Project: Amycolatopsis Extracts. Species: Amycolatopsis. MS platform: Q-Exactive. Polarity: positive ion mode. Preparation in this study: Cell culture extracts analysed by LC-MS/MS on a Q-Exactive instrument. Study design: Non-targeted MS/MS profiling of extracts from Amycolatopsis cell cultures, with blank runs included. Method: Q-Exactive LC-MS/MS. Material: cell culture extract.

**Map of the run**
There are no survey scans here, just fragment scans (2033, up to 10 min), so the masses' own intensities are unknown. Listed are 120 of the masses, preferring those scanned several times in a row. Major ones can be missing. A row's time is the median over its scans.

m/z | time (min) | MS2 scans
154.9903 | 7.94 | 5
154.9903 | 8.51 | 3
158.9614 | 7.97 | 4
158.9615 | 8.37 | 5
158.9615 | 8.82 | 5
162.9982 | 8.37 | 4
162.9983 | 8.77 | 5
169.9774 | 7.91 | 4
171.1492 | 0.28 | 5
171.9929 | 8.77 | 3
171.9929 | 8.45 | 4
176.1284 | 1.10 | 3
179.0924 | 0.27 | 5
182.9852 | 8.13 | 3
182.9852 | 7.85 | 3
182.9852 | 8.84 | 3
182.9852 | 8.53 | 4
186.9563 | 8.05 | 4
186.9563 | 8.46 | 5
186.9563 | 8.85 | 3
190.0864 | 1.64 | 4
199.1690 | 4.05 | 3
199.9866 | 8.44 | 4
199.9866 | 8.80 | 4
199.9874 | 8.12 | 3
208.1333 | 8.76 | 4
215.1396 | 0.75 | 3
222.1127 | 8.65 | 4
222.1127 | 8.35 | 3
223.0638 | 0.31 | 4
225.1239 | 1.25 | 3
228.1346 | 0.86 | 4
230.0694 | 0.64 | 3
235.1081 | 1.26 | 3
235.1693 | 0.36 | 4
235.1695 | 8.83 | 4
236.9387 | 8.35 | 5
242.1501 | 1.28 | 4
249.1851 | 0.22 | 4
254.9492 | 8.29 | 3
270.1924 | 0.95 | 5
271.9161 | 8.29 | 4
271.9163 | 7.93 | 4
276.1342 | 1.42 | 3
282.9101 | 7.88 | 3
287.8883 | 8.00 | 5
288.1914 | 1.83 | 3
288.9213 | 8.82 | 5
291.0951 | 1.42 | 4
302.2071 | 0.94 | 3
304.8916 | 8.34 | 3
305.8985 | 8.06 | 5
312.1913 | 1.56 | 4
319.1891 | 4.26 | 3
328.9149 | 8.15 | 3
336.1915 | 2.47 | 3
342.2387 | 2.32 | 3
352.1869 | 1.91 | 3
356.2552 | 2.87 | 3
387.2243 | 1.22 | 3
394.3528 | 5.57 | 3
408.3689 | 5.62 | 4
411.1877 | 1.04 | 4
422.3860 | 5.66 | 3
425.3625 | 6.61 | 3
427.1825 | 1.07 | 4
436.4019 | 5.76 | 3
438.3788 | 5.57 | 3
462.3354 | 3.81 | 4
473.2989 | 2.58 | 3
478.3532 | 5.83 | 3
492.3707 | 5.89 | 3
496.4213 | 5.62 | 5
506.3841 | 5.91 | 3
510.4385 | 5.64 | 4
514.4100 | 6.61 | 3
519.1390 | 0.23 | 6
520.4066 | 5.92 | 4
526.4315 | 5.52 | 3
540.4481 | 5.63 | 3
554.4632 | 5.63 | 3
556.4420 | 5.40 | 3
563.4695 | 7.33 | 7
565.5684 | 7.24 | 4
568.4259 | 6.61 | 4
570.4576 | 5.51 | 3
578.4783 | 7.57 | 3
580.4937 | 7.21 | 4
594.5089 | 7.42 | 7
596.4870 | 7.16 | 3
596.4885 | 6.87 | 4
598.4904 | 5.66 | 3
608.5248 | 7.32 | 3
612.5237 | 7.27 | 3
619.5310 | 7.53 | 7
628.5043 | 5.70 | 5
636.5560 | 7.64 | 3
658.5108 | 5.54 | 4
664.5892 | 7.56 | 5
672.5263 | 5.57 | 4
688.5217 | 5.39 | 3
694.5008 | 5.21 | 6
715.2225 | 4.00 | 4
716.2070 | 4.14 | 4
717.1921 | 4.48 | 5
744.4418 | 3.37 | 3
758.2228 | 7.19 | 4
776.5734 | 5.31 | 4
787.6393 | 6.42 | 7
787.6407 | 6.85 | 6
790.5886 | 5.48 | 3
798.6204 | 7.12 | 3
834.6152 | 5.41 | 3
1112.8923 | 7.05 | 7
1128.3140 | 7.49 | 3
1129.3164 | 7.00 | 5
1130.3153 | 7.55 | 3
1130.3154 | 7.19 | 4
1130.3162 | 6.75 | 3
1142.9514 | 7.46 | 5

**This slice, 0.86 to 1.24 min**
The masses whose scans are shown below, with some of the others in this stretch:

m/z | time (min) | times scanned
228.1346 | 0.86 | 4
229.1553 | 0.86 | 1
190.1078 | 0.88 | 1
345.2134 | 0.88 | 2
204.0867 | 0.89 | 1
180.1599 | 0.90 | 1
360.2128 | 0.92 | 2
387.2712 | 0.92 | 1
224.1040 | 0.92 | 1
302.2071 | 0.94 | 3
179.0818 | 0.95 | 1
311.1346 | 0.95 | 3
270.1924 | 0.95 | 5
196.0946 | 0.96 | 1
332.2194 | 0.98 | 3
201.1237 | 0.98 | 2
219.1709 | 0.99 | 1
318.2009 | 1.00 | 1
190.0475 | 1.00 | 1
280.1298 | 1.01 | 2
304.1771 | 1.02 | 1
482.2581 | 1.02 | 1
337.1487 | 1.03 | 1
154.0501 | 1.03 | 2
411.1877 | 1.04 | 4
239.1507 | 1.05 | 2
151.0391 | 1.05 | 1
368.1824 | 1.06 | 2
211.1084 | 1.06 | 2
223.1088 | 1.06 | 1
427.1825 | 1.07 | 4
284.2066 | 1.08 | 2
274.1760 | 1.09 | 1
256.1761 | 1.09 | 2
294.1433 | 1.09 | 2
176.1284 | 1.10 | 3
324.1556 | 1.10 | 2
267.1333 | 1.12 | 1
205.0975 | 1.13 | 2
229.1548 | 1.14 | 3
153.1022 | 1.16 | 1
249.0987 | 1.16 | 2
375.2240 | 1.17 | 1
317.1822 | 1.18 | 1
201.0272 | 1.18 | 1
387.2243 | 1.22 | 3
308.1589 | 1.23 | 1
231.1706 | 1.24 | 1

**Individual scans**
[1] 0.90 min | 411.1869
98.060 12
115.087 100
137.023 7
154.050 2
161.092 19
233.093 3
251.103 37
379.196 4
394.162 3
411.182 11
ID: Ion C18H27N4O7+, likely [M+H]+ of C18H26N4O7; structure open. (p = 0.98). Likely class: Carboxylic acids and derivatives.
Structure candidates for C18H26N4O7 [M+H]+, most likely first:
  NCCCC(NC(=O)c1cccc(O)c1O)C(=O)NC(CCCC(N)=O)C(=O)O (in silico): 0.13
  other: 0.87
Peaks:
  98.060: C5H8NO+
  115.087: C5H11N2O+
  137.023: C7H5O3+
  161.092: C6H13N2O3+
  251.103: C12H15N2O4+

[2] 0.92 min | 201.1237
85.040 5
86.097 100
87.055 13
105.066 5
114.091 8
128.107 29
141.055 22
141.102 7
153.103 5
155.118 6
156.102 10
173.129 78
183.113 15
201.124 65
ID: Ion C9H17N2O3+, likely [M+H]+ of C9H16N2O3; structure open. (p = 0.95). Likely class: Carboxylic acids and derivatives.
Peaks:
  85.040: C3H5N2O+
  86.097: C5H12N+
  87.055: C3H7N2O+
  105.066: C3H9N2O2+ (C6H8O lost)
  114.091: C6H12NO+ (C3H5NO2 lost)
  128.107: C7H14NO+ (C2H3NO2 lost)
  141.055: C7H9O3+ (C2H8N2 lost)
  141.102: C7H13N2O+ (C2H4O2 lost)
  153.103: C8H13N2O+ (CH4O2 lost)
  155.118: C8H15N2O+ (CH2O2 lost)
  156.102: C8H14NO2+ (CH3NO lost)
  173.129: C8H17N2O2+ (CO lost)
  183.113: C9H15N2O2+ (H2O lost)
  201.124: C9H17N2O3+ (precursor)

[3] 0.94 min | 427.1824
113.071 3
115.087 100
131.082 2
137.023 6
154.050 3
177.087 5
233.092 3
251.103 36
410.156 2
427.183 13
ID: Ion C18H27N4O8+, likely [M+H]+ of C18H26N4O8; structure open. (p = 0.99). Likely class: Carboxylic acids and derivatives.
Structure candidates for C18H26N4O8 [M+H]+, most likely first:
  NCCCC(NC(=O)c1cccc(O)c1O)C(=O)NC(CCCN(O)C=O)C(=O)O (in silico): 0.20
  other: 0.80
Peaks:
  115.087: C5H11N2O+
  137.023: C7H5O3+
  177.087: C6H13N2O4+
  251.103: C12H15N2O4+
  427.183: C18H27N4O8+ (precursor)

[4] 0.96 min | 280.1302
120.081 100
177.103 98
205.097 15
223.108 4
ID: Ion C13H18N3O4+, likely [M+H]+ of C13H17N3O4; structure open. (p = 0.99). Likely class: Carboxylic acids and derivatives.
Structure candidates for C13H17N3O4 [M+H]+, most likely first:
  Gly-Phe-Gly, NCC(=O)NC(Cc1ccccc1)C(=O)NCC(=O)O: 0.16
  Gly-Gly-Phe, NCC(=O)NCC(=O)NC(Cc1ccccc1)C(=O)O: 0.07
  Phe-Gly-Gly, NC(Cc1ccccc1)C(=O)NCC(=O)NCC(=O)O: 0.06
  other: 0.71
Peaks:
  120.081: C8H10N+
  177.103: C10H13N2O+
  205.097: C11H13N2O2+ (C2H5NO2 lost)

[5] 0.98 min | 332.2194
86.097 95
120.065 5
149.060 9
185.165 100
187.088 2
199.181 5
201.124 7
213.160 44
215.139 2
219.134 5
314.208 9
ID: Tentatively Leu-Val-Thr, CC(C)CC(N)C(=O)NC(C(=O)NC(C(=O)O)C(C)O)C(C)C or a related isomer (C15H29N3O5, [M+H]+). (p = 0.50). Likely class: Polypeptides.
Structure candidates for C15H29N3O5 [M+H]+, most likely first:
  Leu-Val-Thr, CC(C)CC(N)C(=O)NC(C(=O)NC(C(=O)O)C(C)O)C(C)C: 0.09
  Val-Leu-Thr, CC(C)CC(NC(=O)C(N)C(C)C)C(=O)NC(C(=O)O)C(C)O: 0.05
  Ile-Val-Thr, CCC(C)C(N)C(=O)NC(C(=O)NC(C(=O)O)C(C)O)C(C)C: 0.04
  other: 0.82
Peaks:
  86.097: C5H12N+
  120.065: C4H10NO3+
  149.060: C9H9O2+
  185.165: C10H21N2O+
  199.181: C11H23N2O+
  201.124: C9H17N2O3+
  213.160: C11H21N2O2+
  219.134: C9H19N2O4+
  314.208: C15H28N3O4+ (H2O lost)

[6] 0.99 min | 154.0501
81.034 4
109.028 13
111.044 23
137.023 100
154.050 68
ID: The ion is C7H8NO3+. (p = 1.00). Likely class: Benzene and substituted derivatives.
Peaks:
  81.034: C5H5O+ (C2H3NO2 lost)
  109.028: C6H5O2+ (CH3NO lost)
  111.044: C6H7O2+ (HNCO lost)
  137.023: C7H5O3+ (NH3 lost)
  154.050: C7H8NO3+ (precursor)

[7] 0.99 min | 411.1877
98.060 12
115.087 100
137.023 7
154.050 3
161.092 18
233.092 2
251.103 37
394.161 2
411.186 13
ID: Ion C18H27N4O7+, likely [M+H]+ of C18H26N4O7; structure open. (p = 0.98). Likely class: Carboxylic acids and derivatives.
Structure candidates for C18H26N4O7 [M+H]+, most likely first:
  NCCCC(NC(=O)c1cccc(O)c1O)C(=O)NC(CCCC(N)=O)C(=O)O (in silico): 0.13
  other: 0.87
Peaks:
  98.060: C5H8NO+
  115.087: C5H11N2O+
  137.023: C7H5O3+
  161.092: C6H13N2O3+
  251.103: C12H15N2O4+
  411.186: C18H27N4O7+ (precursor)

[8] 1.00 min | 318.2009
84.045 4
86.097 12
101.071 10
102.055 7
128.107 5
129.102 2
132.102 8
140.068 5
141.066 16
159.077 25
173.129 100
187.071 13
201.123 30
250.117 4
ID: Ion C14H28N3O5+, likely [M+H]+ of C14H27N3O5; structure open. (p = 0.96). Likely class: Polypeptides.
Structure candidates for C14H27N3O5 [M+H]+, most likely first:
  Thr-Val-Val, CC(C)C(NC(=O)C(NC(=O)C(N)C(C)O)C(C)C)C(=O)O: 0.15
  Ser-Leu-Val, CC(C)CC(NC(=O)C(N)CO)C(=O)NC(C(=O)O)C(C)C: 0.03
  other: 0.82
Peaks:
  84.045: C4H6NO+
  86.097: C5H12N+
  101.071: C4H9N2O+
  102.055: C4H8NO2+
  128.107: C7H14NO+
  132.102: C6H14NO2+
  141.066: C6H9N2O2+
  159.077: C6H11N2O3+
  173.129: C8H17N2O2+
  187.071: C7H11N2O4+
  201.123: C9H17N2O3+

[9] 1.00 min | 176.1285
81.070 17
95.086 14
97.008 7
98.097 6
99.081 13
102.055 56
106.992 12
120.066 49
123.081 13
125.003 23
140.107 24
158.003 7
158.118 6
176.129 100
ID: Ion C8H18NO3+, likely [M+H]+ of C8H17NO3; structure open. (p = 0.93).
Structure candidates for C8H17NO3 [M+H]+, most likely first:
  2-(butan-2-ylamino)-3-hydroxybutanoic acid, CCC(C)NC(C(=O)O)C(C)O: 0.14
  butyl 2-amino-3-hydroxybutanoate, CCCCOC(=O)C(N)C(C)O: 0.04
  other: 0.82
Peaks:
  81.070: C6H9+
  95.086: C7H11+
  98.097: C6H12N+ (C2H6O3 lost)
  99.081: C6H11O+ (C2H7NO2 lost)
  102.055: C4H8NO2+ (C4H10O lost)
  120.066: C4H10NO3+ (C4H8 lost)
  123.081: C8H11O+ (2 H2O + NH3 lost)
  140.107: C8H14NO+ (2 H2O lost)
  158.118: C8H16NO2+ (H2O lost)
  176.129: C8H18NO3+ (precursor)

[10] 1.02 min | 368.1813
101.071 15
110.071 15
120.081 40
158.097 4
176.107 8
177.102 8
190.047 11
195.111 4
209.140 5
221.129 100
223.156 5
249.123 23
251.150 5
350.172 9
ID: Tentatively Thr-Phe-Thr, CC(O)C(N)C(=O)NC(Cc1ccccc1)C(=O)NC(C(=O)O)C(C)O or a related isomer (C17H25N3O6, [M+H]+). (p = 0.62). Likely class: Polypeptides.
Peaks:
  101.071: C4H9N2O+
  110.071: C5H8N3+
  120.081: C8H10N+
  158.097: C11H12N+
  176.107: C11H14NO+
  177.102: C10H13N2O+
  221.129: C12H17N2O2+
  249.123: C13H17N2O3+
  251.150: C11H23O6+
  350.172: C17H24N3O5+ (H2O lost)

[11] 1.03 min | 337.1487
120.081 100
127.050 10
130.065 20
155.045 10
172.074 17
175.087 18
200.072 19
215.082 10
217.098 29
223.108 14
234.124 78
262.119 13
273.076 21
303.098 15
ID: Tentatively Asn-Phe-Gly, NC(=O)CC(N)C(=O)NC(Cc1ccccc1)C(=O)NCC(=O)O or a related isomer (C15H20N4O5, [M+H]+). (p = 0.66). Likely class: Polypeptides.
Peaks:
  120.081: C8H10N+
  127.050: C5H7N2O2+
  130.065: C9H8N+
  155.045: C6H7N2O3+
  172.074: C9H8N4+•
  175.087: C10H11N2O+
  200.072: C12H10NO2+
  215.082: C12H11N2O2+
  217.098: C12H13N2O2+
  223.108: C11H15N2O3+
  234.124: C12H16N3O2+
  262.119: C13H16N3O3+ (C2H5NO2 lost)
  273.076: C13H11N3O4+•

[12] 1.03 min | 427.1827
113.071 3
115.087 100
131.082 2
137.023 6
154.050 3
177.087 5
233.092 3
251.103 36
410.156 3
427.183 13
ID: Ion C18H27N4O8+, likely [M+H]+ of C18H26N4O8; structure open. (p = 0.99). Likely class: Carboxylic acids and derivatives.
Structure candidates for C18H26N4O8 [M+H]+, most likely first:
  NCCCC(NC(=O)c1cccc(O)c1O)C(=O)NC(CCCN(O)C=O)C(=O)O (in silico): 0.20
  other: 0.80
Peaks:
  115.087: C5H11N2O+
  137.023: C7H5O3+
  177.087: C6H13N2O4+
  251.103: C12H15N2O4+
  427.183: C18H27N4O8+ (precursor)

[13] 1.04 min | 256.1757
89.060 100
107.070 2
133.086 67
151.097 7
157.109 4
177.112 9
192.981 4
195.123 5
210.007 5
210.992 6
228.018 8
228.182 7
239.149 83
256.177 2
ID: [M+NH4]+ of C10H22O6: pentaethylene glycol, OCCOCCOCCOCCOCCO. (p = 0.90). Likely class: Organooxygen compounds.
Structure candidates for C10H22O6 [M+NH4]+, most likely first:
  pentaethylene glycol, OCCOCCOCCOCCOCCO: 0.90
  other: 0.10
Peaks:
  89.060: C4H9O2+ (*CCOCCO)
  133.086: C6H13O3+ (*CCOCCOCCO)
  151.097: C6H15O4+ (*OCCOCCOCCO)
  177.112: C8H17O4+ (*CCOCCOCCOCCO)
  195.123: C8H19O5+ (*OCCOCCOCCOCCO)
  239.149: C10H23O6+ (NH3 lost)
  256.177: C10H26NO6+ (precursor)

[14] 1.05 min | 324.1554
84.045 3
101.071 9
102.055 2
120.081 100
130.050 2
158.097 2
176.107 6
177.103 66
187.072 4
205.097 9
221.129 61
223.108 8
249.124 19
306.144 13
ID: Tentatively Gly-Phe-Thr, CC(O)C(NC(=O)C(Cc1ccccc1)NC(=O)CN)C(=O)O or a related isomer (C15H21N3O5, [M+H]+). (p = 0.57).
Peaks:
  101.071: C4H9N2O+
  120.081: C8H10N+
  176.107: C11H14NO+
  177.103: C10H13N2O+
  205.097: C11H13N2O2+
  221.129: C12H17N2O2+
  223.108: C11H15N2O3+
  249.124: C13H17N2O3+ (C2H5NO2 lost)
  306.144: C15H20N3O4+ (H2O lost)

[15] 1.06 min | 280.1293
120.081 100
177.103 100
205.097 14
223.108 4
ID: Tentatively Gly-Phe-Gly, NCC(=O)NC(Cc1ccccc1)C(=O)NCC(=O)O or a related isomer (C13H17N3O4, [M+H]+). (p = 0.68). Likely class: Carboxylic acids and derivatives.
Peaks:
  120.081: C8H10N+
  177.103: C10H13N2O+
  205.097: C11H13N2O2+ (C2H5NO2 lost)

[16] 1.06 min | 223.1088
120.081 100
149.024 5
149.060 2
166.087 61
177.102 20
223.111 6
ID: Level 2: Glycyl-L-phenylalanine | C11H14N2O3 | [M+H]+ | NCC(=O)NC(Cc1ccccc1)C(=O)O. Compound class: Organic acids and derivatives / Carboxylic acids and derivatives.
Peaks:
  120.081: C8H10N+ phenylalanine immonium
  149.060: C9H9O2+ (*C(Cc1ccccc1)C(=O)O)
  166.087: C9H12NO2+ (*NC(Cc1ccccc1)C(=O)O)
  177.102: C10H13N2O+ (CH2O2 lost)

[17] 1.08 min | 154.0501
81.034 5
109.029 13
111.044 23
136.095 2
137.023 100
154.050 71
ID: The ion is C7H8NO3+. (p = 1.00). Likely class: Benzene and substituted derivatives.
Peaks:
  81.034: C5H5O+ (C2H3NO2 lost)
  109.029: C6H5O2+ (CH3NO lost)
  111.044: C6H7O2+ (HNCO lost)
  137.023: C7H5O3+ (NH3 lost)
  154.050: C7H8NO3+ (precursor)

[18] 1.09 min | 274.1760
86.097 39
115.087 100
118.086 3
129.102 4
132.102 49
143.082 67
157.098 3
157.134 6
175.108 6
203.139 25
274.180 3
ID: Ion C12H24N3O4+, likely [M+H]+ of C12H23N3O4; structure open. (p = 1.00).
Structure candidates for C12H23N3O4 [M+H]+, most likely first:
  Ala-Ala-Leu, CC(C)CC(NC(=O)C(C)NC(=O)C(C)N)C(=O)O: 0.19
  Ala-Ala-Ile, CCC(C)C(NC(=O)C(C)NC(=O)C(C)N)C(=O)O: 0.14
  other: 0.67
Peaks:
  86.097: C5H12N+
  115.087: C5H11N2O+
  129.102: C6H13N2O+
  132.102: C6H14NO2+
  143.082: C6H11N2O2+
  157.134: C8H17N2O+
  175.108: C7H15N2O3+ (C5H9NO lost)
  203.139: C9H19N2O3+ (C3H5NO lost)
  274.180: C12H24N3O4+ (precursor)

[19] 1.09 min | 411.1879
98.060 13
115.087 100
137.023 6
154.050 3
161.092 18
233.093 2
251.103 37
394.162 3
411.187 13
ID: Ion C18H27N4O7+, likely [M+H]+ of C18H26N4O7; structure open. (p = 0.98). Likely class: Carboxylic acids and derivatives.
Structure candidates for C18H26N4O7 [M+H]+, most likely first:
  NCCCC(NC(=O)c1cccc(O)c1O)C(=O)NC(CCCC(N)=O)C(=O)O (in silico): 0.13
  other: 0.87
Peaks:
  98.060: C5H8NO+
  115.087: C5H11N2O+
  137.023: C7H5O3+
  161.092: C6H13N2O3+
  251.103: C12H15N2O4+
  411.187: C18H27N4O7+ (precursor)

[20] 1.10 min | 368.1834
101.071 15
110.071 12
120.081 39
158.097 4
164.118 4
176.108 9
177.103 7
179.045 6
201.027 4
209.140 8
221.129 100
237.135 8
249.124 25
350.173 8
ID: Tentatively Thr-Phe-Thr, CC(O)C(N)C(=O)NC(Cc1ccccc1)C(=O)NC(C(=O)O)C(C)O or a related isomer (C17H25N3O6, [M+H]+). (p = 0.62). Likely class: Polypeptides.
Peaks:
  101.071: C4H9N2O+
  110.071: C5H8N3+
  120.081: C8H10N+
  176.108: C11H14NO+
  177.103: C10H13N2O+
  179.045: C8H7N2O3+
  221.129: C12H17N2O2+
  249.124: C13H17N2O3+
  350.173: C17H24N3O5+ (H2O lost)

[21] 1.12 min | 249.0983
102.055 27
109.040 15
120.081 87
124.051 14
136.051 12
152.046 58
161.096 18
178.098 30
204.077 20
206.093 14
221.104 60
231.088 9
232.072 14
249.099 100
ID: Tentative composition C11H13N4O3+. (p = 0.64).
Peaks:
  102.055: C4H8NO2+
  109.040: C5H5N2O+
  120.081: C8H10N+
  124.051: C5H6N3O+
  136.051: C6H6N3O+
  152.046: C6H6N3O2+ (C5H7NO lost)
  178.098: C9H12N3O+ (C2HNO2 lost)
  204.077: C10H10N3O2+ (CH3NO lost)
  206.093: C10H12N3O2+ (HNCO lost)
  221.104: C10H13N4O2+ (CO lost)
  231.088: C11H11N4O2+ (H2O lost)
  232.072: C11H10N3O3+ (NH3 lost)
  249.099: C11H13N4O3+ (precursor)

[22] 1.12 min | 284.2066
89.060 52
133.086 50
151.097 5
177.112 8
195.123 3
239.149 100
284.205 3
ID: Tentatively 3,6,9,12,15-Pentaoxaheptadecan-1-ol, CCOCCOCCOCCOCCOCCO (C12H26O6, [M+NH4]+). (p = 0.55). Likely class: Organooxygen compounds.
Structure candidates for C12H26O6 [M+NH4]+, most likely first:
  3,6,9,12,15-Pentaoxaheptadecan-1-ol, CCOCCOCCOCCOCCOCCO: 0.55
  other: 0.45
Peaks:
  89.060: C4H9O2+
  133.086: C6H13O3+
  151.097: C6H15O4+
  239.149: C10H23O6+ (C2H7N lost)
  284.205: C12H30NO6+ (precursor)

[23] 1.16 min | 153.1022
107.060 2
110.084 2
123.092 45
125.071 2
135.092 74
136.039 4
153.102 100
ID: Ion C8H13N2O+, likely [M+H]+ of C8H12N2O; structure open. (p = 0.96).
Peaks:
  123.092: C7H11N2+ (CH2O lost)
  135.092: C8H11N2+ (H2O lost)
  153.102: C8H13N2O+ (precursor)

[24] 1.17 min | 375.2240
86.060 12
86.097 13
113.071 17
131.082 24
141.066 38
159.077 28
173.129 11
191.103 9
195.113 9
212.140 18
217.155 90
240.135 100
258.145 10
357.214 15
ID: Ion C16H31N4O6+, likely [M+H]+ of C16H30N4O6; structure open. (p = 0.99). Likely class: Polypeptides.
Structure candidates for C16H30N4O6 [M+H]+, most likely first:
  CC(C)C(NC(=O)C(NC(=O)CNC(=O)C(N)C(C)O)C(C)C)C(=O)O: 0.16
  CC(C)C(NC(=O)C(NC(=O)C(NC(=O)CN)C(C)O)C(C)C)C(=O)O (in silico): 0.12
  CC(N)C(=O)NC(CO)C(=O)NC(C(=O)NC(C(=O)O)C(C)C)C(C)C (in silico): 0.03
  other: 0.69
Peaks:
  86.060: C4H8NO+
  86.097: C5H12N+
  113.071: C5H9N2O+
  131.082: C5H11N2O2+
  141.066: C6H9N2O2+
  159.077: C6H11N2O3+
  173.129: C8H17N2O2+
  191.103: C7H15N2O4+
  195.113: C10H15N2O2+
  212.140: C10H18N3O2+
  217.155: C10H21N2O3+
  240.135: C11H18N3O3+
  258.145: C11H20N3O4+
  357.214: C16H29N4O5+ (H2O lost)

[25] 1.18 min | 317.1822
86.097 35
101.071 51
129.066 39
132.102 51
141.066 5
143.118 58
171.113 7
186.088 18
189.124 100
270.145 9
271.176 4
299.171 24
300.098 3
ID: Ion C13H25N4O5+, likely [M+H]+ of C13H24N4O5; structure open. (p = 0.96). Likely class: Polypeptides.
Peaks:
  86.097: C5H12N+
  101.071: C4H9N2O+
  129.066: C5H9N2O2+
  132.102: C6H14NO2+
  141.066: C6H9N2O2+
  143.118: C7H15N2O+
  171.113: C8H15N2O2+
  186.088: C7H12N3O3+
  189.124: C8H17N2O3+
  270.145: C12H20N3O4+ (CH5NO lost)
  271.176: C12H23N4O3+ (CH2O2 lost)
  299.171: C13H23N4O4+ (H2O lost)

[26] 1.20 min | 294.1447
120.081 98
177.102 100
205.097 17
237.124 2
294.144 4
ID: Tentatively Gly-Phe-Ala, CC(NC(=O)C(Cc1ccccc1)NC(=O)CN)C(=O)O or a related isomer (C14H19N3O4, [M+H]+). (p = 0.51). Likely class: Carboxylic acids and derivatives.
Peaks:
  120.081: C8H10N+
  177.102: C10H13N2O+
  205.097: C11H13N2O2+ (C3H7NO2 lost)
  294.144: C14H20N3O4+ (precursor)

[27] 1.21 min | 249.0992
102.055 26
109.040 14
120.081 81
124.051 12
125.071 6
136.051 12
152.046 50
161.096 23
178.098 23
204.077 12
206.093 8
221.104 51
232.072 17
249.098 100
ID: Tentative composition C11H13N4O3+. (p = 0.64).
Peaks:
  102.055: C4H8NO2+
  109.040: C5H5N2O+
  120.081: C8H10N+
  124.051: C5H6N3O+
  125.071: C6H9N2O+
  136.051: C6H6N3O+
  152.046: C6H6N3O2+ (C5H7NO lost)
  178.098: C9H12N3O+ (C2HNO2 lost)
  204.077: C10H10N3O2+ (CH3NO lost)
  206.093: C10H12N3O2+ (HNCO lost)
  221.104: C10H13N4O2+ (CO lost)
  232.072: C11H10N3O3+ (NH3 lost)
  249.098: C11H13N4O3+ (precursor)

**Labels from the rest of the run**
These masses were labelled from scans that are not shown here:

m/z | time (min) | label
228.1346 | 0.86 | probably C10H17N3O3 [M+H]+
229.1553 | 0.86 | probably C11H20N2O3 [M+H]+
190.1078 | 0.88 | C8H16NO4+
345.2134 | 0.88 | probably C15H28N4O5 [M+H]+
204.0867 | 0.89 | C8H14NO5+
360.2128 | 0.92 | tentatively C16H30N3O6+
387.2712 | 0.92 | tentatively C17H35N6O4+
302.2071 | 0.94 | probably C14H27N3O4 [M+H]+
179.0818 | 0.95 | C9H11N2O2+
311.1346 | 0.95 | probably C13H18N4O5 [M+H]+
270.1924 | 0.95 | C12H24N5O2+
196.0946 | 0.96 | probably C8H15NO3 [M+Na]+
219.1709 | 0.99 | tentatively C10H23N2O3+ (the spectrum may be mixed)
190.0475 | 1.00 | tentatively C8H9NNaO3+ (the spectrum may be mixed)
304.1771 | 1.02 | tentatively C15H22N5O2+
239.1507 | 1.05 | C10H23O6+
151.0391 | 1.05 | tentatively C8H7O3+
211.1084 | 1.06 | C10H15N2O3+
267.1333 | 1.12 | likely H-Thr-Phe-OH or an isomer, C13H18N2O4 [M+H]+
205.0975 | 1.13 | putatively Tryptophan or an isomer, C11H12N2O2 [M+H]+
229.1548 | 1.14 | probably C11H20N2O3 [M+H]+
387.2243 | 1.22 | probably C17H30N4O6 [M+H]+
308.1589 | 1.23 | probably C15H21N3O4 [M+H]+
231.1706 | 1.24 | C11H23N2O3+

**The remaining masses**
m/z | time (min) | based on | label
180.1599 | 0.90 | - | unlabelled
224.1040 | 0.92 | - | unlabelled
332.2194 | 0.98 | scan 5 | tentatively Leu-Val-Thr or an isomer, C15H29N3O5 [M+H]+
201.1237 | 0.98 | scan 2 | probably C9H16N2O3 [M+H]+
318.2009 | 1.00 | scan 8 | probably C14H27N3O5 [M+H]+
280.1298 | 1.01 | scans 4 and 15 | tentatively Gly-Phe-Gly or an isomer, C13H17N3O4 [M+H]+
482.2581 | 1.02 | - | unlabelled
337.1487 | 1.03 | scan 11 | tentatively Asn-Phe-Gly or an isomer, C15H20N4O5 [M+H]+
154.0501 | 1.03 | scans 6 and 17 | C7H8NO3+
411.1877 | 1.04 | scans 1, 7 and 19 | probably C18H26N4O7 [M+H]+
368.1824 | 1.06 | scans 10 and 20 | tentatively Thr-Phe-Thr or an isomer, C17H25N3O6 [M+H]+
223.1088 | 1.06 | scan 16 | putatively Glycyl-L-phenylalanine, C11H14N2O3 [M+H]+
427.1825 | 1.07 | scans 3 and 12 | probably C18H26N4O8 [M+H]+
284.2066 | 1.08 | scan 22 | tentatively 3,6,9,12,15-Pentaoxaheptadecan-1-ol, C12H26O6 [M+NH4]+, usually a lab contaminant
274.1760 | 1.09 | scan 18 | probably C12H23N3O4 [M+H]+
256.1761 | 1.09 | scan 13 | pentaethylene glycol, C10H22O6 [M+NH4]+, usually a lab contaminant
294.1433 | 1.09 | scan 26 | tentatively Gly-Phe-Ala or an isomer, C14H19N3O4 [M+H]+
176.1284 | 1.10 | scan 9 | probably C8H17NO3 [M+H]+
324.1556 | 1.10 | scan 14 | tentatively Gly-Phe-Thr or an isomer, C15H21N3O5 [M+H]+
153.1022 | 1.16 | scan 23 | probably C8H12N2O [M+H]+
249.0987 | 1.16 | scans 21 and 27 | tentatively C11H13N4O3+
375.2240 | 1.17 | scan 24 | probably C16H30N4O6 [M+H]+
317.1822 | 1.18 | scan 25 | probably C13H24N4O5 [M+H]+
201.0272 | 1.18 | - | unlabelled